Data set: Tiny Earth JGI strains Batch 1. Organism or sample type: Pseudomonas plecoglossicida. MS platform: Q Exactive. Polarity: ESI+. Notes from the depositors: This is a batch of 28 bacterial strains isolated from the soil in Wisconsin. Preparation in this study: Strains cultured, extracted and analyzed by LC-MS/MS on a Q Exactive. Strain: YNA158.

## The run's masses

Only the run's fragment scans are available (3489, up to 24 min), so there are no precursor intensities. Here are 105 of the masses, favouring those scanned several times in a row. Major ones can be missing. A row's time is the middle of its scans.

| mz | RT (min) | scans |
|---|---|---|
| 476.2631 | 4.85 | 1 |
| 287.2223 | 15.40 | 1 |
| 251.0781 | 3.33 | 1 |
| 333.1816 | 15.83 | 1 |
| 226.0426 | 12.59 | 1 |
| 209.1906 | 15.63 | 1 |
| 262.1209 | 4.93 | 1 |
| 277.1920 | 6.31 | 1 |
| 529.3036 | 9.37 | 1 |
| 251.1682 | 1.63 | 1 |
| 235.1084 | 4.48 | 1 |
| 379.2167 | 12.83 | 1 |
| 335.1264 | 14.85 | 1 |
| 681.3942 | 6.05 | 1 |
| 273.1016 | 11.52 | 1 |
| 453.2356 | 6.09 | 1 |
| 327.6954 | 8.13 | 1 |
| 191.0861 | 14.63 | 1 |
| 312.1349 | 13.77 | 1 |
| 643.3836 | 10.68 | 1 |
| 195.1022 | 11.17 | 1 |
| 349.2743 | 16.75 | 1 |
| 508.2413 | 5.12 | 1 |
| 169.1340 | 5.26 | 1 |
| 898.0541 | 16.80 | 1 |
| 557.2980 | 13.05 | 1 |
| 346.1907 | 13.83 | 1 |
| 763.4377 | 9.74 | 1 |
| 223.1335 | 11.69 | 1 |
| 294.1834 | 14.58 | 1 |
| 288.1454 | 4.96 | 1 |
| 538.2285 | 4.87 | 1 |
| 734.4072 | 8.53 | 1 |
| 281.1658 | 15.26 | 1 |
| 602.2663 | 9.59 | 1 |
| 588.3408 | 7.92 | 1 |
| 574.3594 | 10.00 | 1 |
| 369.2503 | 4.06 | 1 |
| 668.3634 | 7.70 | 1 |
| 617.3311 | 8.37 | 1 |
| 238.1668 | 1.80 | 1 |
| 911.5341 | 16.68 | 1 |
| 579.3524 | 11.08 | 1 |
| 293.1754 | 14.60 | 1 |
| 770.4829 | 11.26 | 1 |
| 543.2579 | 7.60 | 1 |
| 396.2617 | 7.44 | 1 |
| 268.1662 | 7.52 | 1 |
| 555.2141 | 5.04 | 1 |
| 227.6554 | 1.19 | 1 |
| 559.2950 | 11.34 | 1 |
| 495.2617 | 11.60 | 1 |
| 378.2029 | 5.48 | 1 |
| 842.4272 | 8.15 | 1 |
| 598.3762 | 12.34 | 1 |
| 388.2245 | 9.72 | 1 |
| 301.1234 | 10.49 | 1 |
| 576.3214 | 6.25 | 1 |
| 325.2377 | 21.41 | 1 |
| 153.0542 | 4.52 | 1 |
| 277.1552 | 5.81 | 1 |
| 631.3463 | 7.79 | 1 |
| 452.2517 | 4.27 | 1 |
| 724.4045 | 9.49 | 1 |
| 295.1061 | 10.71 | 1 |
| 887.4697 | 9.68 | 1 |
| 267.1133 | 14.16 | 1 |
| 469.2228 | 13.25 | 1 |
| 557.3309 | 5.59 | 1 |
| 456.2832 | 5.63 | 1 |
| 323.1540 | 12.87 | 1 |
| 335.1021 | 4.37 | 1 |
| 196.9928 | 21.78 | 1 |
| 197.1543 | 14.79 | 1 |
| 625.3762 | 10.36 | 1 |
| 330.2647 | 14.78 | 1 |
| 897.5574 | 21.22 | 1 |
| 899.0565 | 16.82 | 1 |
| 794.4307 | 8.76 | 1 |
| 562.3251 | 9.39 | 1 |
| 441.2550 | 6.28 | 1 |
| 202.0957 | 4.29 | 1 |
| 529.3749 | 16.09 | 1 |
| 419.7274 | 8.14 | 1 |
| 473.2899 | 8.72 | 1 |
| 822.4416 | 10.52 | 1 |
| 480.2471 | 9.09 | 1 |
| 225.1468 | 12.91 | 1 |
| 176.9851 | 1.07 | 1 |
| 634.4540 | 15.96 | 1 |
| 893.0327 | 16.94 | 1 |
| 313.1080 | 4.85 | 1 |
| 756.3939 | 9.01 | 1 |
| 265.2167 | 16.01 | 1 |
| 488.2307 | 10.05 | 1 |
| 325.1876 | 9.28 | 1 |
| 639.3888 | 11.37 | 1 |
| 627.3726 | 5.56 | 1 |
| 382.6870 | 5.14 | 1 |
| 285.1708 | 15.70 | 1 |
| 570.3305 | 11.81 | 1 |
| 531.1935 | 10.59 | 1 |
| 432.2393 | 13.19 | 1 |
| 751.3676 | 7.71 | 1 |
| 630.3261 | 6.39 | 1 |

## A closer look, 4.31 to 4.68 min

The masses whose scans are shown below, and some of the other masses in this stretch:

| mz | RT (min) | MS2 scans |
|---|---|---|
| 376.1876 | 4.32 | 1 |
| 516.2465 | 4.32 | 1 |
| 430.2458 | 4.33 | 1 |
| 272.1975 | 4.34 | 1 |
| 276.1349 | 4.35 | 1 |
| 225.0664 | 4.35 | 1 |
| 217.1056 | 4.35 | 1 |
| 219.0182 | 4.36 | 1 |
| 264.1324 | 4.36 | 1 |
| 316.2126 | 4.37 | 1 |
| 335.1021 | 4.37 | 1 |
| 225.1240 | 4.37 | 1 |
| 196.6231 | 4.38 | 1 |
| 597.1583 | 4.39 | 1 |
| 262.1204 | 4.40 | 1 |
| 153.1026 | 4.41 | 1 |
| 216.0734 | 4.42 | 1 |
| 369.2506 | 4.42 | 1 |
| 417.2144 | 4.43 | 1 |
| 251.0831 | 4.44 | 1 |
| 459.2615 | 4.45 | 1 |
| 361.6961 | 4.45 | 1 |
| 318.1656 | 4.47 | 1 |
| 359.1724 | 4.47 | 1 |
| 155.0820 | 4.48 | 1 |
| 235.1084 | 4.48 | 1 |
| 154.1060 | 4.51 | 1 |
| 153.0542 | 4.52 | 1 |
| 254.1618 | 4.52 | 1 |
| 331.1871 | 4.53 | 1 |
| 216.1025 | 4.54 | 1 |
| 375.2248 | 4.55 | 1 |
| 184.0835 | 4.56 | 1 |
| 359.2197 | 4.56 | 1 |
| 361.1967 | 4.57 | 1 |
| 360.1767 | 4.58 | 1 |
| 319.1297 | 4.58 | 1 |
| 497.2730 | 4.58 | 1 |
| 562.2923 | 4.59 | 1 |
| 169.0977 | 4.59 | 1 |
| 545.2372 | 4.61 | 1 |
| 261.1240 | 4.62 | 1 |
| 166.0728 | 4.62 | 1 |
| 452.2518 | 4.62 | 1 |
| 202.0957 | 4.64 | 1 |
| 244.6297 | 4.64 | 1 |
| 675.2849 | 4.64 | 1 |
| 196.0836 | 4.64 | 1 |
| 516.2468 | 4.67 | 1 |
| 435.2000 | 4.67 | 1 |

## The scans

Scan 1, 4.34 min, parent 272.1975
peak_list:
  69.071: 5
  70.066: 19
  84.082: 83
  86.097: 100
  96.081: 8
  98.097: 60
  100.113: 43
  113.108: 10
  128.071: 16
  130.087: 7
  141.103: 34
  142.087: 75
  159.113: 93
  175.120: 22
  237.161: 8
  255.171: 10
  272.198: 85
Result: Ion C13H26N3O3+, likely [M+H]+ of C13H25N3O3; structure open. Class: Carboxylic acids and derivatives.
Peak assignments:
  m/z 69.071 C5H9+
  m/z 70.066 C4H8N+
  m/z 84.082 C5H10N+
  m/z 86.097 C5H12N+
  m/z 96.081 C6H10N+
  m/z 98.097 C6H12N+
  m/z 100.113 C6H14N+
  m/z 113.108 C6H13N2+
  m/z 128.071 C6H10NO2+
  m/z 130.087 C6H12NO2+
  m/z 141.103 C7H13N2O+
  m/z 142.087 C7H12NO2+
  m/z 159.113 C7H15N2O2+
  m/z 237.161 C13H21N2O2+
  m/z 255.171 C13H23N2O3+
  m/z 272.198 C13H26N3O3+ precursor

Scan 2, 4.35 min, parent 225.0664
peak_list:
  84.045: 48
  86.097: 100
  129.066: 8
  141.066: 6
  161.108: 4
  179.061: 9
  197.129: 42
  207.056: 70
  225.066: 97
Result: Composition C13H9N2O2+; not identified further.

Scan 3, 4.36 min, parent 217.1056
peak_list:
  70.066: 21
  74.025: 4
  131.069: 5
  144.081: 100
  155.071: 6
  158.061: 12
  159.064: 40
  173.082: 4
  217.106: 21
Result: Ion C13H14NO2+, likely [M+H]+ of C13H13NO2; structure open. The selected precursor is its M+1 isotope peak.

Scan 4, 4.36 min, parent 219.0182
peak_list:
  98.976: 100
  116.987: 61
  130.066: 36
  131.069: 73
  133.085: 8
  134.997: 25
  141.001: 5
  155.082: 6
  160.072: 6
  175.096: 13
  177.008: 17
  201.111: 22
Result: Losses from the precursor: C2H2O to 177.008.

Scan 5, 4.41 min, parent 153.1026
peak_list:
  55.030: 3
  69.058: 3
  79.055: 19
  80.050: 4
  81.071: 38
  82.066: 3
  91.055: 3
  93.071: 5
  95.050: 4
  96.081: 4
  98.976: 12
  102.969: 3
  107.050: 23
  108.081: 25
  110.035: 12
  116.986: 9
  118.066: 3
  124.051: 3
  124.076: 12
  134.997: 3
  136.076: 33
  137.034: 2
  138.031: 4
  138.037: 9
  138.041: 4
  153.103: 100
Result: Composition C8H13N2O+; not identified further. Possibly formed in the source.
Peak assignments:
  m/z 55.030 C2H3N2+
  m/z 79.055 C6H7+
  m/z 80.050 C5H6N+
  m/z 81.071 C6H9+
  m/z 82.066 C5H8N+
  m/z 91.055 C7H7+
  m/z 93.071 C7H9+
  m/z 95.050 C6H7O+
  m/z 96.081 C6H10N+
  m/z 107.050 C7H7O+
  m/z 108.081 C7H10N+
  m/z 118.066 C8H8N+
  m/z 124.076 C7H10NO+
  m/z 136.076 C8H10NO+
  m/z 153.103 C8H13N2O+ precursor

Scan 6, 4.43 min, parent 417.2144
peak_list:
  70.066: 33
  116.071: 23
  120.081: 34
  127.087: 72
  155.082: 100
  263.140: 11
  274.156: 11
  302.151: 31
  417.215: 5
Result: Ion C21H29N4O5+, likely [M+H]+ of C21H28N4O5; structure open. Class: Polypeptides.
Peak assignments:
  m/z 70.066 C4H8N+
  m/z 116.071 C5H10NO2+
  m/z 120.081 C8H10N+
  m/z 127.087 C6H11N2O+
  m/z 155.082 C7H11N2O2+
  m/z 263.140 C14H19N2O3+
  m/z 274.156 C15H20N3O2+
  m/z 302.151 C16H20N3O3+
  m/z 417.215 C21H29N4O5+ precursor
Chance of each structure for C21H28N4O5 [M+H]+:
  NCC(=O)N1CCCC1C(=O)NC(Cc1ccccc1)C(=O)N1CCCC1C(=O)O (in silico): 0.21
  not listed: 0.79

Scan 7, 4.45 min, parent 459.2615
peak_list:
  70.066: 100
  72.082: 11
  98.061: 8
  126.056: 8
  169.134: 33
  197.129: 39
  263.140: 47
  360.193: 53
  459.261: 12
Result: Ion C24H35N4O5+, likely [M+H]+ of C24H34N4O5; structure open. Class: Polypeptides.
Peak assignments:
  m/z 70.066 C4H8N+
  m/z 72.082 C4H10N+
  m/z 98.061 C5H8NO+
  m/z 126.056 C6H8NO2+
  m/z 169.134 C9H17N2O+
  m/z 197.129 C10H17N2O2+
  m/z 263.140 C14H19N2O3+
  m/z 360.193 C19H26N3O4+
  m/z 459.261 C24H35N4O5+ precursor
Chance of each structure for C24H34N4O5 [M+H]+:
  CC(C)C(N)C(=O)N1CCCC1C(=O)N1CCCC1C(=O)NC(Cc1ccccc1)C(=O)O (in silico): 0.22
  not listed: 0.78

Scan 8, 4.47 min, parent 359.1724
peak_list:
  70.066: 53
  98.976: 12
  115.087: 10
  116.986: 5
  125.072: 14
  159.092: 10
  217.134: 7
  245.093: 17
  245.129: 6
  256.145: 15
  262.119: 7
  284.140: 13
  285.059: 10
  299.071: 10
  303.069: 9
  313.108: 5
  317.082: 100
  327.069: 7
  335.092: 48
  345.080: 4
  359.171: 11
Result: Composition C18H23N4O4+; not identified further.

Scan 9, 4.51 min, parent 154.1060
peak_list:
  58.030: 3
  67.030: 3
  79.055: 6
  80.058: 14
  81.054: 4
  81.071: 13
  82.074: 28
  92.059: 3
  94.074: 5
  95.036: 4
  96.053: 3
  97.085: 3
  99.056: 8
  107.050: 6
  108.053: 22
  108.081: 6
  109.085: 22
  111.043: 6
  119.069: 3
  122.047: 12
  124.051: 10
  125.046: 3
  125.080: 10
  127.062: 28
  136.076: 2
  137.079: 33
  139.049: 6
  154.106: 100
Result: Losses from the precursor: NH3 to 137.079, CH3NO to 109.085.

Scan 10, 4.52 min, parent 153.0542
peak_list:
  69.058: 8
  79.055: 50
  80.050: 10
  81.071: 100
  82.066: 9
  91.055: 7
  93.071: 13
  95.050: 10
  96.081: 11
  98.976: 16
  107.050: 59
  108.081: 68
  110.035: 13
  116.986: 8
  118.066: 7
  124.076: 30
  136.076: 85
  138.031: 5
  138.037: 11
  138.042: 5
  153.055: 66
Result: Losses from the precursor: CH2O2 to 107.050. Small ions: 118.066 C8H8N+, 110.035 C4H4N3O+, 107.050 C7H7O+, 95.050 C6H7O+, 93.071 C7H9+, 91.055 C7H7+, 81.071 C6H9+, 80.050 C5H6N+, 79.055 C6H7+.

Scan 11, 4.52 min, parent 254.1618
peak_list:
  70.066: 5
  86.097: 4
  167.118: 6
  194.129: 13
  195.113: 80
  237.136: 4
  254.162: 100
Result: Composition C11H20N5O2+; not identified further. Class: Carboxylic acids and derivatives.
Peak assignments:
  m/z 70.066 C4H8N+
  m/z 86.097 C5H12N+
  m/z 167.118 C9H15N2O+
  m/z 194.129 C10H16N3O+
  m/z 195.113 C10H15N2O2+
  m/z 237.136 C11H17N4O2+
  m/z 254.162 C11H20N5O2+ precursor

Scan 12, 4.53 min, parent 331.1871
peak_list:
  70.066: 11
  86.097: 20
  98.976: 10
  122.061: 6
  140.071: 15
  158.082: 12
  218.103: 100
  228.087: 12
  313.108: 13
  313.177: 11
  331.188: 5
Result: Ion C15H27N2O6+, likely [M+H]+ of C15H26N2O6; structure open. Class: Carboxylic acids and derivatives.
Peak assignments:
  m/z 70.066 C4H8N+
  m/z 86.097 C5H12N+
  m/z 122.061 C7H8NO+
  m/z 140.071 C7H10NO2+
  m/z 158.082 C7H12NO3+
  m/z 218.103 C9H16NO5+
  m/z 228.087 C10H14NO5+
  m/z 313.177 C15H25N2O5+
  m/z 331.188 C15H27N2O6+ precursor

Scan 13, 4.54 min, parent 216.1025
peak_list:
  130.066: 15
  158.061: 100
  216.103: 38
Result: Ion C13H14NO2+, likely [M+H]+ of C13H13NO2; structure open.
Peak assignments:
  m/z 130.066 C9H8N+
  m/z 158.061 C10H8NO+
  m/z 216.103 C13H14NO2+ precursor

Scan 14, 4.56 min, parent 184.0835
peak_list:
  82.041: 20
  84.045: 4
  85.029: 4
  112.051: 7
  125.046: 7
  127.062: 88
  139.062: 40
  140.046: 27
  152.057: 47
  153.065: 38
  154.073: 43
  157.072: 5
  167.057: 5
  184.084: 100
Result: Ion C6H10N5O2+, likely [M+H]+ of C6H9N5O2; structure open.
Peak assignments:
  m/z 82.041 C3H4N3+
  m/z 112.051 C4H6N3O+
  m/z 125.046 C4H5N4O+
  m/z 127.062 C4H7N4O+
  m/z 139.062 C5H7N4O+
  m/z 140.046 C5H6N3O2+
  m/z 152.057 C5H6N5O+
  m/z 153.065 C5H7N5O+•
  m/z 154.073 C5H8N5O+
  m/z 157.072 C5H9N4O2+
  m/z 167.057 C6H7N4O2+
  m/z 184.084 C6H10N5O2+ precursor

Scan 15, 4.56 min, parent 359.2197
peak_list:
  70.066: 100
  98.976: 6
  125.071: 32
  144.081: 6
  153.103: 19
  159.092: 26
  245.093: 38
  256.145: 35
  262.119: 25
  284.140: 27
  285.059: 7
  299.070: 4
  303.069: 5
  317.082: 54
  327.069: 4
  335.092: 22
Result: Small ions: 159.092 C10H11N2+, 153.103 C8H13N2O+, 144.081 C10H10N+, 125.071 C6H9N2O+. Possible markers: 159.092 (tryptophan immonium).

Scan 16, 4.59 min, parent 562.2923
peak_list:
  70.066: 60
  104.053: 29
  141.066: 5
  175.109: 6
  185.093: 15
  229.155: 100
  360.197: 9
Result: Ion C24H44N5O8S+, likely [M+H]+ of C24H43N5O8S; structure open.
Peak assignments:
  m/z 70.066 C4H8N+
  m/z 104.053 C4H10NS+
  m/z 141.066 C6H9N2O2+
  m/z 175.109 C7H15N2O3+
  m/z 185.093 C8H13N2O3+
  m/z 229.155 C11H21N2O3+
  m/z 360.197 C16H30N3O4S+
Chance of each structure for C24H43N5O8S [M+H]+:
  CSCCC(NC(=O)C(NC(=O)C(N)C(C)O)C(C)O)C(=O)N1CCCC1C(=O)NC(CC(C)C)C(=O)O (in silico): 0.07
  CCC(C)C(NC(=O)C1CCCN1C(=O)C(CCSC)NC(=O)C(NC(=O)C(N)C(C)O)C(C)O)C(=O)O (in silico): 0.05
  not listed: 0.88

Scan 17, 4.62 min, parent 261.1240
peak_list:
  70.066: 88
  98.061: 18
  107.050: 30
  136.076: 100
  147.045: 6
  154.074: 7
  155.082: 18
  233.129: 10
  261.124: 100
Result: Neutral formula C14H16N2O3 ([M+H]+); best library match cyclo(tyrosyl-prolyl), SMILES O=C1C(Cc2ccc(O)cc2)N=C(O)C2CCCN12. Stereochemistry is not determined. Belongs to Organic acids and derivatives > Carboxylic acids and derivatives.
Peak assignments:
  m/z 70.066 C4H8N+ pyrrolinium (proline/pyrrolidine immonium)
  m/z 98.061 C5H8NO+
  m/z 107.050 C7H7O+ hydroxybenzyl
  m/z 136.076 C8H10NO+ tyrosine immonium
  m/z 147.045 C9H7O2+
  m/z 155.082 C7H11N2O2+ (*C1N=C(O)C2CCCN2C1=O)
  m/z 233.129 C13H17N2O2+
  m/z 261.124 C14H17N2O3+ precursor

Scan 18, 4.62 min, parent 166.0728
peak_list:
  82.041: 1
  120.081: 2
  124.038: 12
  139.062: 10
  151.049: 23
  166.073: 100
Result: Composition C6H8N5O+; not identified further.
Peak assignments:
  m/z 82.041 C3H4N3+
  m/z 124.038 C4H4N4O+•
  m/z 139.062 C5H7N4O+
  m/z 151.049 C5H5N5O+•
  m/z 166.073 C6H8N5O+ precursor

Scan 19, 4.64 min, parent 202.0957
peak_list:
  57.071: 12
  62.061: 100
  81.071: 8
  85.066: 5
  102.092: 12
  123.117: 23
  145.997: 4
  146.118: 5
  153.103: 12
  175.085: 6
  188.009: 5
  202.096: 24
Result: Small ions: 153.103 C8H13N2O+, 123.117 C9H15+, 81.071 C6H9+.

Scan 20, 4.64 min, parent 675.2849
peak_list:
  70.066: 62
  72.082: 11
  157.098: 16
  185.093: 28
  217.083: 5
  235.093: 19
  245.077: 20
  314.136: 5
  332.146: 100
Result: Composition C27H43N6O14+; not identified further.
Peak assignments:
  m/z 70.066 C4H8N+
  m/z 72.082 C4H10N+
  m/z 157.098 C7H13N2O2+
  m/z 185.093 C8H13N2O3+
  m/z 235.093 C8H15N2O6+
  m/z 245.077 C9H13N2O6+
  m/z 314.136 C13H20N3O6+
  m/z 332.146 C13H22N3O7+

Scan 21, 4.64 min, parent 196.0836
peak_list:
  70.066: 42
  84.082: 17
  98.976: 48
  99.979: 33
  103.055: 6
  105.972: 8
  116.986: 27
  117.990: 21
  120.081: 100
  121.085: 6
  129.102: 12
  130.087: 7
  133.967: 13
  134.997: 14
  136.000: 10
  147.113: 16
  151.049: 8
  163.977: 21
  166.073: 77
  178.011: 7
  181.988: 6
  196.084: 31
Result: Losses from the precursor: CH2O to 166.073. Small ions: 166.073 C6H8N5O+, 147.113 C6H15N2O2+, 130.087 C6H12NO2+, 129.102 C6H13N2O+, 120.081 C8H10N+, 103.055 C8H7+. Possible markers: 120.081 (phenylalanine immonium).

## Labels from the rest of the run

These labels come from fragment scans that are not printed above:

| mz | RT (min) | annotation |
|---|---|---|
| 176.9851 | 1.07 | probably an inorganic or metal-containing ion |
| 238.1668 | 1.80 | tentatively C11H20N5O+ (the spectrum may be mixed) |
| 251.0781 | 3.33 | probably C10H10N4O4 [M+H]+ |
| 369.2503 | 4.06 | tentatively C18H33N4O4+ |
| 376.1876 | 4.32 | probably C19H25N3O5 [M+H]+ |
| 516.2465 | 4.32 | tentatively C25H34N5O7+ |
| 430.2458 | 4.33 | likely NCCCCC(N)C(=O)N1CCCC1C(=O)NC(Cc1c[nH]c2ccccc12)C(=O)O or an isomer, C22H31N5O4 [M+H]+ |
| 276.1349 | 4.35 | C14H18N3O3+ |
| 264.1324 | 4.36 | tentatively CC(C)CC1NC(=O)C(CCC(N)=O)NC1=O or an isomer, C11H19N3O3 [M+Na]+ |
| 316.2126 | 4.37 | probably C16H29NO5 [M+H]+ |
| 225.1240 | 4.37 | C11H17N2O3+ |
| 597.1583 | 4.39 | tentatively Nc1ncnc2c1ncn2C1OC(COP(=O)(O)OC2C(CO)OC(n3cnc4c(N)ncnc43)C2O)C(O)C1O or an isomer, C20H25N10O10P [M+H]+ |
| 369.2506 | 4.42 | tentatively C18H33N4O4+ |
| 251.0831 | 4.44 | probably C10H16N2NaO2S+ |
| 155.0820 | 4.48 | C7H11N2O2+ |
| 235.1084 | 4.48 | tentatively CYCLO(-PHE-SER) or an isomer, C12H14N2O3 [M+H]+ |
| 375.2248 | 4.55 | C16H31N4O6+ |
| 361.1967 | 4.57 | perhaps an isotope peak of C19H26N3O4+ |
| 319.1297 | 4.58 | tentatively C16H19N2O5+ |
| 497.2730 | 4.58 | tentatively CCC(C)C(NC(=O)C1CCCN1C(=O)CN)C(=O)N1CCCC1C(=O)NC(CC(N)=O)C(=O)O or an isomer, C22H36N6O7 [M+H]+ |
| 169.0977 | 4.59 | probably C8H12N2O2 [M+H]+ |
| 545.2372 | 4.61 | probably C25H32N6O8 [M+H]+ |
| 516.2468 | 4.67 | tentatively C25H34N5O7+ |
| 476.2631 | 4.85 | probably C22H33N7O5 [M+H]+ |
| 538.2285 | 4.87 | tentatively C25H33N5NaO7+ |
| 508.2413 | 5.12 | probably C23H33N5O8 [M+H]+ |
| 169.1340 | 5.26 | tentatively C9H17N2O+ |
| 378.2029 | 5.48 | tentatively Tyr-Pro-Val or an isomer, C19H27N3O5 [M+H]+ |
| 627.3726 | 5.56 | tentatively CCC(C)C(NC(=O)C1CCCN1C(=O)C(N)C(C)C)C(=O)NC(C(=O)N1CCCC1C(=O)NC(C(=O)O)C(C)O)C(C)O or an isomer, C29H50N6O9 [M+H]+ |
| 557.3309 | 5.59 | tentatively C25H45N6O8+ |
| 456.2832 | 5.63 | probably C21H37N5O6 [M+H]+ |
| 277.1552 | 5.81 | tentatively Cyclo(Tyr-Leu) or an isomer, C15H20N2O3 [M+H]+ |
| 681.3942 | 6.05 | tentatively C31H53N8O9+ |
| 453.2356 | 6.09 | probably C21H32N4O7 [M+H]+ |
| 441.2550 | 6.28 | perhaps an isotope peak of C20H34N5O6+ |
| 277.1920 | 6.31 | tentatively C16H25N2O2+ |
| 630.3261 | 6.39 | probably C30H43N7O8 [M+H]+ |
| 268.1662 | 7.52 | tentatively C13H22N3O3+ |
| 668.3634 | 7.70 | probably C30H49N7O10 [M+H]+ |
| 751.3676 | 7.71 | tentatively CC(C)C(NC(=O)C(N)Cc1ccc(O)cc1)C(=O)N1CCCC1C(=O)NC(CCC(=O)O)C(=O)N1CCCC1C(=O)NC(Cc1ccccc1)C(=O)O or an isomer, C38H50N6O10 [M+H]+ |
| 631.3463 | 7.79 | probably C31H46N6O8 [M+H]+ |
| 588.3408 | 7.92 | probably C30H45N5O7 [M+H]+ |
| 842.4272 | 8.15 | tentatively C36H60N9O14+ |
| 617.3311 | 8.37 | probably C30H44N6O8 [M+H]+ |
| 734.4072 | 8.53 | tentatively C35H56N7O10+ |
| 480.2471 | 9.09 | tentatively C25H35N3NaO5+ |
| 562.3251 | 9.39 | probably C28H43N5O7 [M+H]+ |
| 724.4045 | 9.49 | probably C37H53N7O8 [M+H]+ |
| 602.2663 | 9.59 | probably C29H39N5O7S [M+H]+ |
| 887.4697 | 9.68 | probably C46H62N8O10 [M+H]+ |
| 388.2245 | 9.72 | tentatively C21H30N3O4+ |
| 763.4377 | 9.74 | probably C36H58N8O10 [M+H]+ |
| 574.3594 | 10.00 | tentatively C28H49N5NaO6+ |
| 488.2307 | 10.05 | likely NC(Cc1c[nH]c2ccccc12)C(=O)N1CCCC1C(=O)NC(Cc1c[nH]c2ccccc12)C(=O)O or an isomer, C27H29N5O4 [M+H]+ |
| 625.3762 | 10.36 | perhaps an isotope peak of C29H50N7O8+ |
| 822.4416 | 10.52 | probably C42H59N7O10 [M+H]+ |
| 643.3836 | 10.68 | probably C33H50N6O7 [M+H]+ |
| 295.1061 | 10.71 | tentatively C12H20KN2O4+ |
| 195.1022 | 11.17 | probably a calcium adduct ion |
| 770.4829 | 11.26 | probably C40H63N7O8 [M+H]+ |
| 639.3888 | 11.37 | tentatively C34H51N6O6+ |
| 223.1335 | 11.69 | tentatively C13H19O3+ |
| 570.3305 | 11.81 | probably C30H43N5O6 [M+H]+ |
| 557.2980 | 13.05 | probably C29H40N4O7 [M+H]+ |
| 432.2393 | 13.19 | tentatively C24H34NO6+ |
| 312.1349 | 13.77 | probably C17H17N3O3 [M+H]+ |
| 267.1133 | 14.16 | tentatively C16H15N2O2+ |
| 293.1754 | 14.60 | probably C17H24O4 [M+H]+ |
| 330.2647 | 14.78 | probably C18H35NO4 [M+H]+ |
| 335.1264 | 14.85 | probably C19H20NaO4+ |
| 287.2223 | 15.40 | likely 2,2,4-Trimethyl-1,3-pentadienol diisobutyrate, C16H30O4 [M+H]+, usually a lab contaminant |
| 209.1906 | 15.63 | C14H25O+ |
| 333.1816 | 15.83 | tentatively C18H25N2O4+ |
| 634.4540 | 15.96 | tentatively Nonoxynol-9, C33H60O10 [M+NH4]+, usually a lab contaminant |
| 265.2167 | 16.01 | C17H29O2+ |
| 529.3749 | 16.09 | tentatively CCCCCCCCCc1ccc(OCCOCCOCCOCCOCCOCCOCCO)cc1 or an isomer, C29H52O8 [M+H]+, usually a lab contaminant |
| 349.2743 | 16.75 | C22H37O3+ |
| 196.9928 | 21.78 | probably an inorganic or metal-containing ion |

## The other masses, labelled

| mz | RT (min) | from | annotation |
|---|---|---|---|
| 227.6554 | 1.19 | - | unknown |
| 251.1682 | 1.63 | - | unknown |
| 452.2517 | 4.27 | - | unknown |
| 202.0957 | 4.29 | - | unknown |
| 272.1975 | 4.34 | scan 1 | probably C13H25N3O3 [M+H]+ |
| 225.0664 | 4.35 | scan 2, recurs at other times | probably C13H9N2O2+ (perhaps background, or a peak's tail) |
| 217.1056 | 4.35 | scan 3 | perhaps an isotope peak of C13H14NO2+ |
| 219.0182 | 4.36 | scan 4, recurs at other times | unknown (perhaps background, or a peak's tail) |
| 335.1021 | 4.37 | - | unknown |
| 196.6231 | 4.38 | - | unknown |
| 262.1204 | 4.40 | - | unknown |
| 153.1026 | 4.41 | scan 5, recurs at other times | C8H13N2O+ (perhaps background, or a peak's tail) |
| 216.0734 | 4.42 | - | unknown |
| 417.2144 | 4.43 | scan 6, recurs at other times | probably C21H28N4O5 [M+H]+ (perhaps background, or a peak's tail) |
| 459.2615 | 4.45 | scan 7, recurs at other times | probably C24H34N4O5 [M+H]+ (perhaps background, or a peak's tail) |
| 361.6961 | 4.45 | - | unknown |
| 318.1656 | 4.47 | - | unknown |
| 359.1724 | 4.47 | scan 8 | probably C18H23N4O4+ |
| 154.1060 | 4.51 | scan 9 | unknown |
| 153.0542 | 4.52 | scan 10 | unknown |
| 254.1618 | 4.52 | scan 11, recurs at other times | C11H20N5O2+ (perhaps background, or a peak's tail) |
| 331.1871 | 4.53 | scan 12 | probably C15H26N2O6 [M+H]+ |
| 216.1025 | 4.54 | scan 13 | probably C13H13NO2 [M+H]+ |
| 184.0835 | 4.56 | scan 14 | probably C6H9N5O2 [M+H]+ |
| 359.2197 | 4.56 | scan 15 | unknown |
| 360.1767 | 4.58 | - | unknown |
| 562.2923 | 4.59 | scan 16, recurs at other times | probably C24H43N5O8S [M+H]+ (perhaps background, or a peak's tail) |
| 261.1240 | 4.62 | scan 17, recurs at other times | putatively cyclo(tyrosyl-prolyl), C14H16N2O3 [M+H]+ (perhaps background, or a peak's tail) |
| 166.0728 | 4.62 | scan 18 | C6H8N5O+ |
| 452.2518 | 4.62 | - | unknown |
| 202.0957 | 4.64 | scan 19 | unknown |
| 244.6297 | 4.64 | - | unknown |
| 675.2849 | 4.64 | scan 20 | C27H43N6O14+ |
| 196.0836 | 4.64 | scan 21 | unknown |
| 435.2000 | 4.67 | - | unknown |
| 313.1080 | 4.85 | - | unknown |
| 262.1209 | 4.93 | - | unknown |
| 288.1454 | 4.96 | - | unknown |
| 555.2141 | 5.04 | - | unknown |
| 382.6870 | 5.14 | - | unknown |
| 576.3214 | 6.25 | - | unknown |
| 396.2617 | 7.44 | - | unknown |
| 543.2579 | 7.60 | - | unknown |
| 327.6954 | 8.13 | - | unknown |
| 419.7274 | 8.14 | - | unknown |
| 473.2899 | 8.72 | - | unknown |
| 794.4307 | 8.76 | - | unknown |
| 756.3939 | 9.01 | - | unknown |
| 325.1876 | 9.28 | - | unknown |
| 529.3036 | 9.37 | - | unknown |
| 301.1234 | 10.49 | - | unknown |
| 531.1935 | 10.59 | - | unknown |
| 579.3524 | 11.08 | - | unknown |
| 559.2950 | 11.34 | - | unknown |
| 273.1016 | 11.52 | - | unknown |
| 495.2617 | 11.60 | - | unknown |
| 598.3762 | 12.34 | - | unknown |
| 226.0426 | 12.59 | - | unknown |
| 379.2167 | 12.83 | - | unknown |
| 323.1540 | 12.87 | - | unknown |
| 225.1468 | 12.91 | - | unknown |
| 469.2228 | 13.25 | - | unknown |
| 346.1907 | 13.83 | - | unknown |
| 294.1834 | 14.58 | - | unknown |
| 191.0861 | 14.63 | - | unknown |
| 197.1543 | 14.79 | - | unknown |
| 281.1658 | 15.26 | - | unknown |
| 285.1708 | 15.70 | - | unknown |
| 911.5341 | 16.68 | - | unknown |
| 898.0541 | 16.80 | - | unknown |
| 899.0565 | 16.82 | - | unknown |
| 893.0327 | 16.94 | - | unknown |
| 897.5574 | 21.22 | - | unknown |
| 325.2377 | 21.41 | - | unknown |